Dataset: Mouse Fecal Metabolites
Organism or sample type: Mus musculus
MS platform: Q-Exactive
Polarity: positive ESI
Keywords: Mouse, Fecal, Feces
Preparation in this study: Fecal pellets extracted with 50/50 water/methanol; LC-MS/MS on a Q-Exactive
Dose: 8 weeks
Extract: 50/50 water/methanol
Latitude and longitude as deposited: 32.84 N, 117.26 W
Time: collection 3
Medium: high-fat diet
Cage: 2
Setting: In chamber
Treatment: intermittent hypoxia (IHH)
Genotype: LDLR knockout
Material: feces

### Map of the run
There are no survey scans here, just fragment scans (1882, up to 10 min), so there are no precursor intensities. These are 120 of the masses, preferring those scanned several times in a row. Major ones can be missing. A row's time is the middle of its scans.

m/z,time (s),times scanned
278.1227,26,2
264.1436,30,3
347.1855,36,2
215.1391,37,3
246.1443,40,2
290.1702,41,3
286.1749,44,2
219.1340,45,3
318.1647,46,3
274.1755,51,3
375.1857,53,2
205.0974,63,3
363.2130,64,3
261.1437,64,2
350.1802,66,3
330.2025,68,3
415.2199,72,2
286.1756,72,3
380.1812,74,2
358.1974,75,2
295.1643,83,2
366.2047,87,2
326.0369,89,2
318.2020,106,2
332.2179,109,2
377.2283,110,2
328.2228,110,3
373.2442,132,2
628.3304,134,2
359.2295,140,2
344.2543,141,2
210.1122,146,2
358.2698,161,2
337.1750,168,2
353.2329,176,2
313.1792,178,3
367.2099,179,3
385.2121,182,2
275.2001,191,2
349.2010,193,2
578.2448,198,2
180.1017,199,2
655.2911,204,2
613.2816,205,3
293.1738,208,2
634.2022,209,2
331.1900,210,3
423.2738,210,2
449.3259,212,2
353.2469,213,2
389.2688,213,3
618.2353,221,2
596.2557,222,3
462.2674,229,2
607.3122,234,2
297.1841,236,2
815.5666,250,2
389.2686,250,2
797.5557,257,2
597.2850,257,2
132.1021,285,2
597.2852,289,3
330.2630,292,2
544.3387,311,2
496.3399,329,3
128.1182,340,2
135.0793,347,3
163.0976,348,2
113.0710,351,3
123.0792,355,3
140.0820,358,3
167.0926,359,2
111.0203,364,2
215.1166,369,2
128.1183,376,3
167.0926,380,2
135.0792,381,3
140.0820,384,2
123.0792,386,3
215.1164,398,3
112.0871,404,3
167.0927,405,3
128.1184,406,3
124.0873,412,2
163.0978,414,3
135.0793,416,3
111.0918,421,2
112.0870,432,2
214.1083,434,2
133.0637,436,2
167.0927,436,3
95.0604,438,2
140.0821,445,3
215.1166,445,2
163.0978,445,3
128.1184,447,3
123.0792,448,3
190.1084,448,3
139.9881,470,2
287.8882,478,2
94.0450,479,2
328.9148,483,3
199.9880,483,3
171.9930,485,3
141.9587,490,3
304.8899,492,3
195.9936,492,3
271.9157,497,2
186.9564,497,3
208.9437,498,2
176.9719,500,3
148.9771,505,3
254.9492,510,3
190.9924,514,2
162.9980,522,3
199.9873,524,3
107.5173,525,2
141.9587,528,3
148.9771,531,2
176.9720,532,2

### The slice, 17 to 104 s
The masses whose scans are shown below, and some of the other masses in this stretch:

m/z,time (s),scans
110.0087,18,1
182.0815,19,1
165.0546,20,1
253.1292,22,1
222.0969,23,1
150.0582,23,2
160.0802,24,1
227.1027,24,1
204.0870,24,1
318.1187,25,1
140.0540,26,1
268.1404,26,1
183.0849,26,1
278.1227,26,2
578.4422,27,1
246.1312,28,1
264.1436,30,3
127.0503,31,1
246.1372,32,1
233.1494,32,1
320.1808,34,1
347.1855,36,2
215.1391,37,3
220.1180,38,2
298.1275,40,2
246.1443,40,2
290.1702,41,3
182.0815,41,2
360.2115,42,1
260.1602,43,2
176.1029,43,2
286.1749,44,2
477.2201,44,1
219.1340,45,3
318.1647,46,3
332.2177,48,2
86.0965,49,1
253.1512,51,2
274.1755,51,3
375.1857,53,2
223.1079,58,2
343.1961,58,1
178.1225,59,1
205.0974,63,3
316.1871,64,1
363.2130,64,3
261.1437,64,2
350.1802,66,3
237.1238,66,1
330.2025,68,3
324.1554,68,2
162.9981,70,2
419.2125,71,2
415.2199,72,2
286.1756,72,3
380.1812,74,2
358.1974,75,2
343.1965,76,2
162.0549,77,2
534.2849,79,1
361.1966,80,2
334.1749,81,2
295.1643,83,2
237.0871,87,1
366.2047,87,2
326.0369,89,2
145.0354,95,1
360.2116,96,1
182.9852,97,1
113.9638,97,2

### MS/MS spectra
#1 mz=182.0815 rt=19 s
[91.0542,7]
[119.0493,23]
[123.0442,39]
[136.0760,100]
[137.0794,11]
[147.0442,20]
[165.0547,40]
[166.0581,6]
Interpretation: [M+H]+ of Tyrosine (C9H11NO3); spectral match. NC(Cc1ccc(O)cc1)C(=O)O.
Annotated peaks: 165.0547: C9H9O3+ | 147.0442: C9H7O2+ | 136.0760: C8H10NO+ | 123.0442: C7H7O2+ | 119.0493: C8H7O+ | 91.0542: C7H7+

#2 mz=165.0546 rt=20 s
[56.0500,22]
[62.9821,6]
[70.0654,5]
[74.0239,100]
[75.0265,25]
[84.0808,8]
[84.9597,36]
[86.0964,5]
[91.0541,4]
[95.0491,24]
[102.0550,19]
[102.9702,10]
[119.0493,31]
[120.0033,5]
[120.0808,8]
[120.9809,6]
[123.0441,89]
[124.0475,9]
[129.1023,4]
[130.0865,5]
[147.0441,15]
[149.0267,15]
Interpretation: Appears at about the same time as scan 1, and the two masses fit one molecule, C9H11NO3, as [M+H]+ there and [M+H-NH3]+ here. That would make the ion C9H9O3+.

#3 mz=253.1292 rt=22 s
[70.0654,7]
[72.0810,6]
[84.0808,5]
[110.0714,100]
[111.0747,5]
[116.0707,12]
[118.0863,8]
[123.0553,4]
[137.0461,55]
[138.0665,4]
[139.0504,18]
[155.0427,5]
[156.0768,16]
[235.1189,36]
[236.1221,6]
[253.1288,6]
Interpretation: [M+H]+ of C11H16N4O3; a weak lead is Histidylproline, NC(Cc1c[nH]cn1)C(=O)N1CCCC1C(=O)O or something close to it. (p = 0.58).
Annotated peaks: 253.1288: C11H17N4O3+ (precursor) | 235.1189: C11H15N4O2+ | 156.0768: C6H10N3O2+ | 139.0504: C6H7N2O2+ | 138.0665: C6H8N3O+ | 137.0461: C5H5N4O+ | 123.0553: C6H7N2O+ | 118.0863: C5H12NO2+ | 116.0707: C5H10NO2+ | 110.0714: C5H8N3+ | 84.0808: C5H10N+ | 72.0810: C4H10N+ | 70.0654: C4H8N+
Possible structures for C11H16N4O3 [M+H]+ (probability): Histidylproline, NC(Cc1c[nH]cn1)C(=O)N1CCCC1C(=O)O, p=33% | Pro-His, O=C(O)C(Cc1cnc[nH]1)NC(=O)C1CCCN1, p=9% | other, p=58%

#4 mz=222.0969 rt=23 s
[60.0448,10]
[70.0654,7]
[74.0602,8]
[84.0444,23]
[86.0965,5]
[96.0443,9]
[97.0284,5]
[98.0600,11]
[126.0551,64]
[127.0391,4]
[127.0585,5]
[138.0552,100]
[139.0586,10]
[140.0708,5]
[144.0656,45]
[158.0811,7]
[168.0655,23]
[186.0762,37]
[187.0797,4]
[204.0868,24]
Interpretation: [M+H]+, C8H15NO6, CC(=O)NC1C(O)OC(CO)C(O)C1O, N-acetylglucosamine [level 2] The isomer N-Acetyl-D-Mannosamine (CC(=O)NC(C=O)C(O)C(O)C(O)CO) fits about as well.
Annotated peaks: 204.0868: C8H14NO5+ | 186.0762: C8H12NO4+ | 168.0655: C8H10NO3+ | 144.0656: C6H10NO3+ | 138.0552: C7H8NO2+ | 127.0391: C6H7O3+ | 126.0551: C6H8NO2+ | 98.0600: C5H8NO+ | 97.0284: C5H5O2+ | 96.0443: C5H6NO+ | 84.0444: C4H6NO+ | 60.0448: C2H6NO+

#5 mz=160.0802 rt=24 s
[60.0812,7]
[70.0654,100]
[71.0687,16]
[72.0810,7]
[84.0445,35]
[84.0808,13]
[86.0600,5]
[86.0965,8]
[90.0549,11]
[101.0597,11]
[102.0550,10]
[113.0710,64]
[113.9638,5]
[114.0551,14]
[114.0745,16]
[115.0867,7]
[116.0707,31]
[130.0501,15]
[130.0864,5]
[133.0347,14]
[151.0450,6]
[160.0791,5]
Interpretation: Likely formula C7H13NOS ([M+H]+, ion C7H14NOS+).

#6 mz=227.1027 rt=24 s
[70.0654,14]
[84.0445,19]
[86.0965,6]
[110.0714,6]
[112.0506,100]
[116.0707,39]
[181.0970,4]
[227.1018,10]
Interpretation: Likely formula C10H14N2O4 ([M+H]+, ion C10H15N2O4+).

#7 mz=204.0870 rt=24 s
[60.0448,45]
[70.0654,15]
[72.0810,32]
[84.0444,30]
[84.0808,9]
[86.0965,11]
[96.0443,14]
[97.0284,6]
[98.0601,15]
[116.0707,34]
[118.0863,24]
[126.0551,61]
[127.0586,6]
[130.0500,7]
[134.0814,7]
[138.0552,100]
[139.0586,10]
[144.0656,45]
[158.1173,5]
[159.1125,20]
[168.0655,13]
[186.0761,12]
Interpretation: Comes out with scan 4, and the two masses fit one molecule, C8H15NO6, as [M+H]+ there and [M+H-H2O]+ here. [M+H-H2O]+ of C8H15NO6; a weak lead is N-acetylglucosamine, CC(=O)NC1C(O)OC(CO)C(O)C1O or something close to it. (p = 0.65).
Annotated peaks: 186.0761: C8H12NO4+ | 168.0655: C8H10NO3+ | 144.0656: C6H10NO3+ | 138.0552: C7H8NO2+ | 134.0814: C5H12NO3+ | 130.0500: C5H8NO3+ | 126.0551: C6H8NO2+ | 118.0863: C5H12NO2+ | 116.0707: C5H10NO2+ | 98.0601: C5H8NO+ | 97.0284: C5H5O2+ | 96.0443: C5H6NO+ | 86.0965: C5H12N+ | 84.0808: C5H10N+ | 84.0444: C4H6NO+ | 72.0810: C4H10N+ | 70.0654: C4H8N+ | 60.0448: C2H6NO+
Possible structures (probability): N-acetylglucosamine, CC(=O)NC1C(O)OC(CO)C(O)C1O as [M+H-H2O]+, p=24% | CC(=O)NC1C2COC(O2)C(O)C1O as [M+H]+, p=3% | other, p=73%

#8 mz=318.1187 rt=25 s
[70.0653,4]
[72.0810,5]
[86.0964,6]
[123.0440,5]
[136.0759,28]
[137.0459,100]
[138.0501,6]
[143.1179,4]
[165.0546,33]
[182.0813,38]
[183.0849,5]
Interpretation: Fragments with one fitting formula: 86.0964 C5H12N+, 72.0810 C4H10N+. No formula scored well. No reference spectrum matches.

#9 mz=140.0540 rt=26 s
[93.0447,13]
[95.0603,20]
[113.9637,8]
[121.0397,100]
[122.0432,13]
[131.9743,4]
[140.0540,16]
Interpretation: [M+H]+ of C6H6N2O2, probably Urocanic acid, O=C(O)C=Cc1cnc[nH]1. (p = 0.71) Likely class: Azoles. The selected precursor is its M+1 isotope peak.

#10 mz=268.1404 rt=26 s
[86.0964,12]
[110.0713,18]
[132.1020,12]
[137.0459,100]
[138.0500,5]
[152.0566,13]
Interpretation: Best ion formula, uncertain: C10H22NO7+. This ion alone may not settle the call.

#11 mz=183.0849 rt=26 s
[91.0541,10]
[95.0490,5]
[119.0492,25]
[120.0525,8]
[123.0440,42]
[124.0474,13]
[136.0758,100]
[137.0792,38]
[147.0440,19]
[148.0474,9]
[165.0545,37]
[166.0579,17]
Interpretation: [M+H]+ of C9H11NO3, probably Tyrosine, NC(Cc1ccc(O)cc1)C(=O)O. (p = 0.86) Likely class: Carboxylic acids and derivatives. The selected precursor is its M+1 isotope peak.

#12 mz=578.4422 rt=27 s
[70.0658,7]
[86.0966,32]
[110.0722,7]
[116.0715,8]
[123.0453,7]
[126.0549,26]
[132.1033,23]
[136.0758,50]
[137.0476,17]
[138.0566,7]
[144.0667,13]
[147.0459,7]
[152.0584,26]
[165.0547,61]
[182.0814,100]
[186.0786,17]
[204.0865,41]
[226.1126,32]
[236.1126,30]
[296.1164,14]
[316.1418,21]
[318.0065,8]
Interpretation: Fragments with one fitting formula: 116.0715 C5H10NO2+, 86.0966 C5H12N+, 70.0658 C4H8N+. Possible markers: 86.0966 (leucine or isoleucine immonium). No formula scored well. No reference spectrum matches.

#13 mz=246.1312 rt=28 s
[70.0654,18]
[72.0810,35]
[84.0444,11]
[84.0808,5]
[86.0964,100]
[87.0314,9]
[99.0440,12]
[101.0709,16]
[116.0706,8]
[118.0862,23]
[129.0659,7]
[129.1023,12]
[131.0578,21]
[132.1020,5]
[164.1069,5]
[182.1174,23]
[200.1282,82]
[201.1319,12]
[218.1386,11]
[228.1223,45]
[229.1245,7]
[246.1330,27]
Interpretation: Likely formula C11H19NO5 ([M+H]+, ion C11H20NO5+). (p = 0.86). Likely class: Carboxylic acids and derivatives.
Annotated peaks: 246.1330: C11H20NO5+ (precursor) | 228.1223: C11H18NO4+ | 218.1386: C10H20NO4+ | 200.1282: C10H18NO3+ | 182.1174: C10H16NO2+ | 164.1069: C10H14NO+ | 132.1020: C6H14NO2+ | 118.0862: C5H12NO2+ | 116.0706: C5H10NO2+ | 99.0440: C5H7O2+ | 86.0964: C5H12N+ | 84.0808: C5H10N+ | 84.0444: C4H6NO+ | 72.0810: C4H10N+ | 70.0654: C4H8N+

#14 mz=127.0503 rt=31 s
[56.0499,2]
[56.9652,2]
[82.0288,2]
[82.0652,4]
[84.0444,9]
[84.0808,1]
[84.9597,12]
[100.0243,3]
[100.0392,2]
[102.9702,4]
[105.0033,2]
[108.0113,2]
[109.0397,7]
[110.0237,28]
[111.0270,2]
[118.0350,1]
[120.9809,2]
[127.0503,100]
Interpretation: [M+H]+ of C5H6N2O2, probably Thymine, Cc1cnc(O)nc1O. (p = 0.87).
Annotated peaks: 127.0503: C5H7N2O2+ (precursor) | 110.0237: C5H4NO2+ | 109.0397: C5H5N2O+ | 100.0392: C4H6NO2+ | 84.0444: C4H6NO+ | 82.0288: C4H4NO+ | 56.0499: C3H6N+
Possible structures for C5H6N2O2 [M+H]+ (probability): Thymine, Cc1cnc(O)nc1O, p=87% | other, p=13%

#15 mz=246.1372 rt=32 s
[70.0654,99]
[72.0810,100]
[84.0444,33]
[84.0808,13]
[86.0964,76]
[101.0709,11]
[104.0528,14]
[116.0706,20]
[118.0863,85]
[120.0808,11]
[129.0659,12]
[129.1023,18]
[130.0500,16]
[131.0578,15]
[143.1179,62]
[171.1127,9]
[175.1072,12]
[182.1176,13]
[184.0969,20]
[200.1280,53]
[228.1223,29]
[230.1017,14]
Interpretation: Fragments with one fitting formula: 101.0709 C4H9N2O+, 86.0964 C5H12N+, 84.0808 C5H10N+, 84.0444 C4H6NO+, 72.0810 C4H10N+, 70.0654 C4H8N+. Possible markers: 86.0964 (leucine or isoleucine immonium), 84.0444 (glutamate or glutamine fragment), 70.0654 (proline immonium). No formula scored well. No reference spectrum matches.

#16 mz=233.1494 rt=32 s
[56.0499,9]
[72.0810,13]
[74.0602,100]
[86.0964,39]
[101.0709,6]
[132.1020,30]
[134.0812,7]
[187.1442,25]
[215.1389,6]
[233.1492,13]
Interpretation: Likely formula C10H20N2O4 ([M+H]+, ion C10H21N2O4+). (p = 0.97).
Annotated peaks: 233.1492: C10H21N2O4+ (precursor) | 215.1389: C10H19N2O3+ | 187.1442: C9H19N2O2+ | 134.0812: C5H12NO3+ | 132.1020: C6H14NO2+ | 101.0709: C4H9N2O+ | 86.0964: C5H12N+ | 74.0602: C3H8NO+ | 72.0810: C4H10N+ | 56.0499: C3H6N+

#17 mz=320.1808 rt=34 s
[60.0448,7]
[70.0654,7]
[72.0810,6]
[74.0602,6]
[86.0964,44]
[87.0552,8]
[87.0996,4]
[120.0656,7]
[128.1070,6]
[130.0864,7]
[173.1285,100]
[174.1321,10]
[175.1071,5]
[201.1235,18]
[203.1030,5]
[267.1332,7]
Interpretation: Likely formula C13H25N3O6 ([M+H]+, ion C13H26N3O6+). (p = 0.95). Likely class: Polypeptides.
Annotated peaks: 267.1332: C13H19N2O4+ | 203.1030: C8H15N2O4+ | 201.1235: C9H17N2O3+ | 175.1071: C7H15N2O3+ | 173.1285: C8H17N2O2+ | 130.0864: C6H12NO2+ | 128.1070: C7H14NO+ | 120.0656: C4H10NO3+ | 87.0552: C3H7N2O+ | 86.0964: C5H12N+ | 74.0602: C3H8NO+ | 72.0810: C4H10N+ | 70.0654: C4H8N+ | 60.0448: C2H6NO+

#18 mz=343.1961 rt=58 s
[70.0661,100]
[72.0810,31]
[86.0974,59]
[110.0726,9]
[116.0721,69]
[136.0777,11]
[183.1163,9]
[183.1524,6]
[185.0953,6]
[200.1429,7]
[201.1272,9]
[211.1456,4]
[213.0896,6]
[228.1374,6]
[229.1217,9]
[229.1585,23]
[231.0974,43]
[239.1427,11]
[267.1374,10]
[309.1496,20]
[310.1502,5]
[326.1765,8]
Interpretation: Likely formula C15H26N4O5 ([M+H]+, ion C15H27N4O5+). (p = 0.99).
Annotated peaks: 231.0974: C9H15N2O5+ | 229.1585: C14H19N3+• | 211.1456: C11H19N2O2+ | 200.1429: C14H18N+ | 185.0953: C13H13O+ | 86.0974: C5H12N+ | 72.0810: C4H10N+ | 70.0661: C4H8N+

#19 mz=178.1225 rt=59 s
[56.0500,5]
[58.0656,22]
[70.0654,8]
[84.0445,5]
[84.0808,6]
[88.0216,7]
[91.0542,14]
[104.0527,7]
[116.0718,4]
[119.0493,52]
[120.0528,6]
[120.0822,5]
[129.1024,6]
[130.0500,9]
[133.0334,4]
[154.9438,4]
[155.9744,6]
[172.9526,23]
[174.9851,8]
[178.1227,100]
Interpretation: Ion formula C11H16NO+; adduct and structure open. (p = 0.99).
Annotated peaks: 178.1227: C11H16NO+ (precursor) | 119.0493: C8H7O+ | 91.0542: C7H7+ | 84.0808: C5H10N+ | 84.0445: C4H6NO+ | 70.0654: C4H8N+ | 58.0656: C3H8N+ | 56.0500: C3H6N+
Possible structures for C11H16NO [M]+ (probability): (2-formylphenyl)methyl-trimethylazanium, C[N+](C)(C)Cc1ccccc1C=O, p=28% | (3-formylphenyl)methyl-trimethylazanium, C[N+](C)(C)Cc1cccc(C=O)c1, p=22% | trimethyl(phenacyl)azanium, C[N+](C)(C)CC(=O)c1ccccc1, p=10% | other, p=40%

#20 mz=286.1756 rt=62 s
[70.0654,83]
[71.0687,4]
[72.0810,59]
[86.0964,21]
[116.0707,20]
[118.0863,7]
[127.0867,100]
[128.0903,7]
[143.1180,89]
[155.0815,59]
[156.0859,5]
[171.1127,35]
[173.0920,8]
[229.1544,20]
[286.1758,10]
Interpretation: Likely formula C13H23N3O4 ([M+H]+, ion C13H24N3O4+). (p = 1.00). Likely class: Carboxylic acids and derivatives.
Annotated peaks: 286.1758: C13H24N3O4+ (precursor) | 229.1544: C11H21N2O3+ | 173.0920: C7H13N2O3+ | 171.1127: C8H15N2O2+ | 155.0815: C7H11N2O2+ | 143.1180: C7H15N2O+ | 127.0867: C6H11N2O+ | 118.0863: C5H12NO2+ | 116.0707: C5H10NO2+ | 86.0964: C5H12N+ | 72.0810: C4H10N+ | 70.0654: C4H8N+

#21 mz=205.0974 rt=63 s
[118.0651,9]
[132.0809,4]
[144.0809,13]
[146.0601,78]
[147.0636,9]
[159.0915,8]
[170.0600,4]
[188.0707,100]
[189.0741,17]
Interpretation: [M+H]+, C11H12N2O2, NC(Cc1c[nH]c2ccccc12)C(=O)O, Tryptophan [level 2] Could also be O=C(O)CNCc1c[nH]c2ccccc12.
Annotated peaks: 188.0707: C11H10NO2+ | 170.0600: C11H8NO+ | 159.0915: C10H11N2+ | 146.0601: C9H8NO+ | 144.0809: C10H10N+ | 132.0809: C9H10N+ | 118.0651: C8H8N+

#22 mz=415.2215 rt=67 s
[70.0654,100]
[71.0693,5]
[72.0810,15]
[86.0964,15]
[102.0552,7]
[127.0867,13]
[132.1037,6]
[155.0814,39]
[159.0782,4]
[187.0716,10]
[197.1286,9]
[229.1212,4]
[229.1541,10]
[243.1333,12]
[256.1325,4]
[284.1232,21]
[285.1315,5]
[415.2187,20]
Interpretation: Likely formula C18H30N4O7 ([M+H]+, ion C18H31N4O7+). (p = 0.99).
Annotated peaks: 415.2187: C18H31N4O7+ (precursor) | 284.1232: C12H18N3O5+ | 256.1325: C16H18NO2+ | 243.1333: C11H19N2O4+ | 229.1541: C11H21N2O3+ | 229.1212: C15H17O2+ | 197.1286: C10H17N2O2+ | 187.0716: C7H11N2O4+ | 155.0814: C7H11N2O2+ | 127.0867: C6H11N2O+ | 102.0552: C4H8NO2+ | 86.0964: C5H12N+ | 72.0810: C4H10N+ | 70.0654: C4H8N+
Possible structures for C18H30N4O7 [M+H]+ (probability): CCC(C)C(NC(=O)C(CCC(=O)O)NC(=O)CNC(=O)C1CCCN1)C(=O)O (in silico), p=10% | CC(C)CC(NC(=O)C(CCC(=O)O)NC(=O)CNC(=O)C1CCCN1)C(=O)O (in silico), p=9% | other, p=81%

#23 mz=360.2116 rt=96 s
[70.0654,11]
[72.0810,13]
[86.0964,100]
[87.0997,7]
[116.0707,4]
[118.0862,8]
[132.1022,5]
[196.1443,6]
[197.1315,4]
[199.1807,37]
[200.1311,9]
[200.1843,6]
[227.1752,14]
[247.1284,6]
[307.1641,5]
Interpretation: [M+H]+ of C16H29N3O6; a weak lead is Leu-Asp-Ile, CCC(C)C(NC(=O)C(CC(=O)O)NC(=O)C(N)CC(C)C)C(=O)O or something close to it. (p = 0.51).
Annotated peaks: 307.1641: C16H23N2O4+ | 247.1284: C10H19N2O5+ | 227.1752: C12H23N2O2+ | 199.1807: C11H23N2O+ | 197.1315: C15H17+ | 196.1443: C10H18N3O+ | 132.1022: C6H14NO2+ | 118.0862: C5H12NO2+ | 116.0707: C5H10NO2+ | 86.0964: C5H12N+ | 72.0810: C4H10N+ | 70.0654: C4H8N+

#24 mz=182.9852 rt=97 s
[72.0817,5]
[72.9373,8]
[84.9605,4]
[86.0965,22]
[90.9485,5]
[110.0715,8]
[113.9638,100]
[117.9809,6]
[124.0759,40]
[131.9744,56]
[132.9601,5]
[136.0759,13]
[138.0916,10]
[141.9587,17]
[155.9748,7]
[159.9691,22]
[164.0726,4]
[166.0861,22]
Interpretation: Probably not a sample metabolite as such: iron adduct ion, FeC5H7N2O2+. (p = 0.77)

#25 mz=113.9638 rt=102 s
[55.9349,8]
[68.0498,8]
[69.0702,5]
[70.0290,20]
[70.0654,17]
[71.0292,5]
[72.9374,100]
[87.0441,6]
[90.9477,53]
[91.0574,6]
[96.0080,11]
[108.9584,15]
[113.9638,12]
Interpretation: Probably not a sample metabolite as such: iron adduct ion, FeC2H4NO+. (p = 0.97)

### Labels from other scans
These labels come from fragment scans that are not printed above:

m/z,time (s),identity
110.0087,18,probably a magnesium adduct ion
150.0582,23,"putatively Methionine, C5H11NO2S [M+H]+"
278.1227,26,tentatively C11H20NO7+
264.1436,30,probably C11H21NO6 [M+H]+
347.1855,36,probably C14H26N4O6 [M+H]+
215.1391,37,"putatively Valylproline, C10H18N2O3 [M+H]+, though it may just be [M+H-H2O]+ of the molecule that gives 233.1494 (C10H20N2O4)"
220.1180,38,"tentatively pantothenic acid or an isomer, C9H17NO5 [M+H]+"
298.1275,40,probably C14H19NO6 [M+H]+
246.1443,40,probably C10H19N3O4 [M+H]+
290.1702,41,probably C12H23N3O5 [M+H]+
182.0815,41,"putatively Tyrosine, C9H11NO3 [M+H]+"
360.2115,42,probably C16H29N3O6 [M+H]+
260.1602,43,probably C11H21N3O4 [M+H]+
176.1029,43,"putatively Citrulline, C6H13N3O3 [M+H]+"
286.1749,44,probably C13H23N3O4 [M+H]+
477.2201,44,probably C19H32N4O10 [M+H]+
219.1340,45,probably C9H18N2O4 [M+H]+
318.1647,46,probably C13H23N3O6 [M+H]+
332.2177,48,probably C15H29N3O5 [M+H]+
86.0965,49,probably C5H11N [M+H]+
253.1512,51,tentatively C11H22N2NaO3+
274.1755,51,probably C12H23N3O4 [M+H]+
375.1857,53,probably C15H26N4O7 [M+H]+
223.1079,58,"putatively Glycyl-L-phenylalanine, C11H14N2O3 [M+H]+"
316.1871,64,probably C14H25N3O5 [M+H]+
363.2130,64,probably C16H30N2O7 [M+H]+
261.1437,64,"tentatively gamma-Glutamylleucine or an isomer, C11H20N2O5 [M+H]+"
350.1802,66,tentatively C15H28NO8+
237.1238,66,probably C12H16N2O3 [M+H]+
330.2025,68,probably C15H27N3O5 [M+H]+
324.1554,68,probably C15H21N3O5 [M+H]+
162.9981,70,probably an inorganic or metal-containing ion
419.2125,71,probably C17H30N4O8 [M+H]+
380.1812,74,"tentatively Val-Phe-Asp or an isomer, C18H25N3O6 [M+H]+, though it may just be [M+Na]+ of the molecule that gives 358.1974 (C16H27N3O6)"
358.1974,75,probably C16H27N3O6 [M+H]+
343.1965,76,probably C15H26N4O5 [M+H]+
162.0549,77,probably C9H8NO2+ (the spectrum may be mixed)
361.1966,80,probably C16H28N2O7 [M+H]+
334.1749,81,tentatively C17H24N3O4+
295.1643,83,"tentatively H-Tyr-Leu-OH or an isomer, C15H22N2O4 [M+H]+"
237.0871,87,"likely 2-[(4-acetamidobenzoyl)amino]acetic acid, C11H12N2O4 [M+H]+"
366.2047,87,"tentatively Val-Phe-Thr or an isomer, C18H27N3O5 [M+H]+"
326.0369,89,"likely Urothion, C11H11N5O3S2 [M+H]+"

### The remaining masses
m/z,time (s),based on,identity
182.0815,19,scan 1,"putatively Tyrosine, C9H11NO3 [M+H]+"
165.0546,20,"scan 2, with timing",probably [M+H-NH3]+ of the molecule that gives 182.0815 (putatively Tyrosine)
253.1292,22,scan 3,"tentatively Histidylproline or an isomer, C11H16N4O3 [M+H]+"
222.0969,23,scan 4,"putatively N-acetylglucosamine or an isomer, C8H15NO6 [M+H]+"
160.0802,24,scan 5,probably C7H13NOS [M+H]+
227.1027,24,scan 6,probably C10H14N2O4 [M+H]+
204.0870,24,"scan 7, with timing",probably [M+H-H2O]+ of the molecule that gives 222.0969 (putatively N-acetylglucosamine or an isomer)
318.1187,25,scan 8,unknown
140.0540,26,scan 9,perhaps an isotope peak of C6H7N2O2+
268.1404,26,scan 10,tentatively C10H22NO7+
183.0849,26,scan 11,perhaps an isotope peak of C9H12NO3+
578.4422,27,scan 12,unknown
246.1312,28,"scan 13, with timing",probably [M+H-H2O]+ of the molecule that gives 264.1436 (C11H21NO6)
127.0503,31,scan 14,"likely Thymine, C5H6N2O2 [M+H]+"
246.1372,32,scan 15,unknown
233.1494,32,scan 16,probably C10H20N2O4 [M+H]+
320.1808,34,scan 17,probably C13H25N3O6 [M+H]+
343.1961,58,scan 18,probably C15H26N4O5 [M+H]+
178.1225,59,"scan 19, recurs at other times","C11H16NO+ (perhaps background, or a peak's tail)"
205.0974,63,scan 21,"putatively Tryptophan or an isomer, C11H12N2O2 [M+H]+"
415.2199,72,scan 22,probably C18H30N4O7 [M+H]+
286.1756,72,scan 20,probably C13H23N3O4 [M+H]+
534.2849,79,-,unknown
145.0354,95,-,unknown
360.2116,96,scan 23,"tentatively Leu-Asp-Ile or an isomer, C16H29N3O6 [M+H]+"
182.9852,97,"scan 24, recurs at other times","probably an iron adduct ion (perhaps background, or a peak's tail)"
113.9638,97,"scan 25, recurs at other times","probably an iron adduct ion (perhaps background, or a peak's tail)"

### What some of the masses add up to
- At 19 s, 2 masses probably come from one molecule, putatively Tyrosine (C9H11NO3): 182.0815 [M+H]+ and 165.0546 [M+H-NH3]+.
- At 23 s, 2 masses probably come from one molecule, putatively N-acetylglucosamine or an isomer (C8H15NO6): 222.0969 [M+H]+ and 204.0870 [M+H-H2O]+.
- At 30 s, 2 masses probably come from one molecule, C11H21NO6: 264.1436 [M+H]+ and 246.1312 [M+H-H2O]+.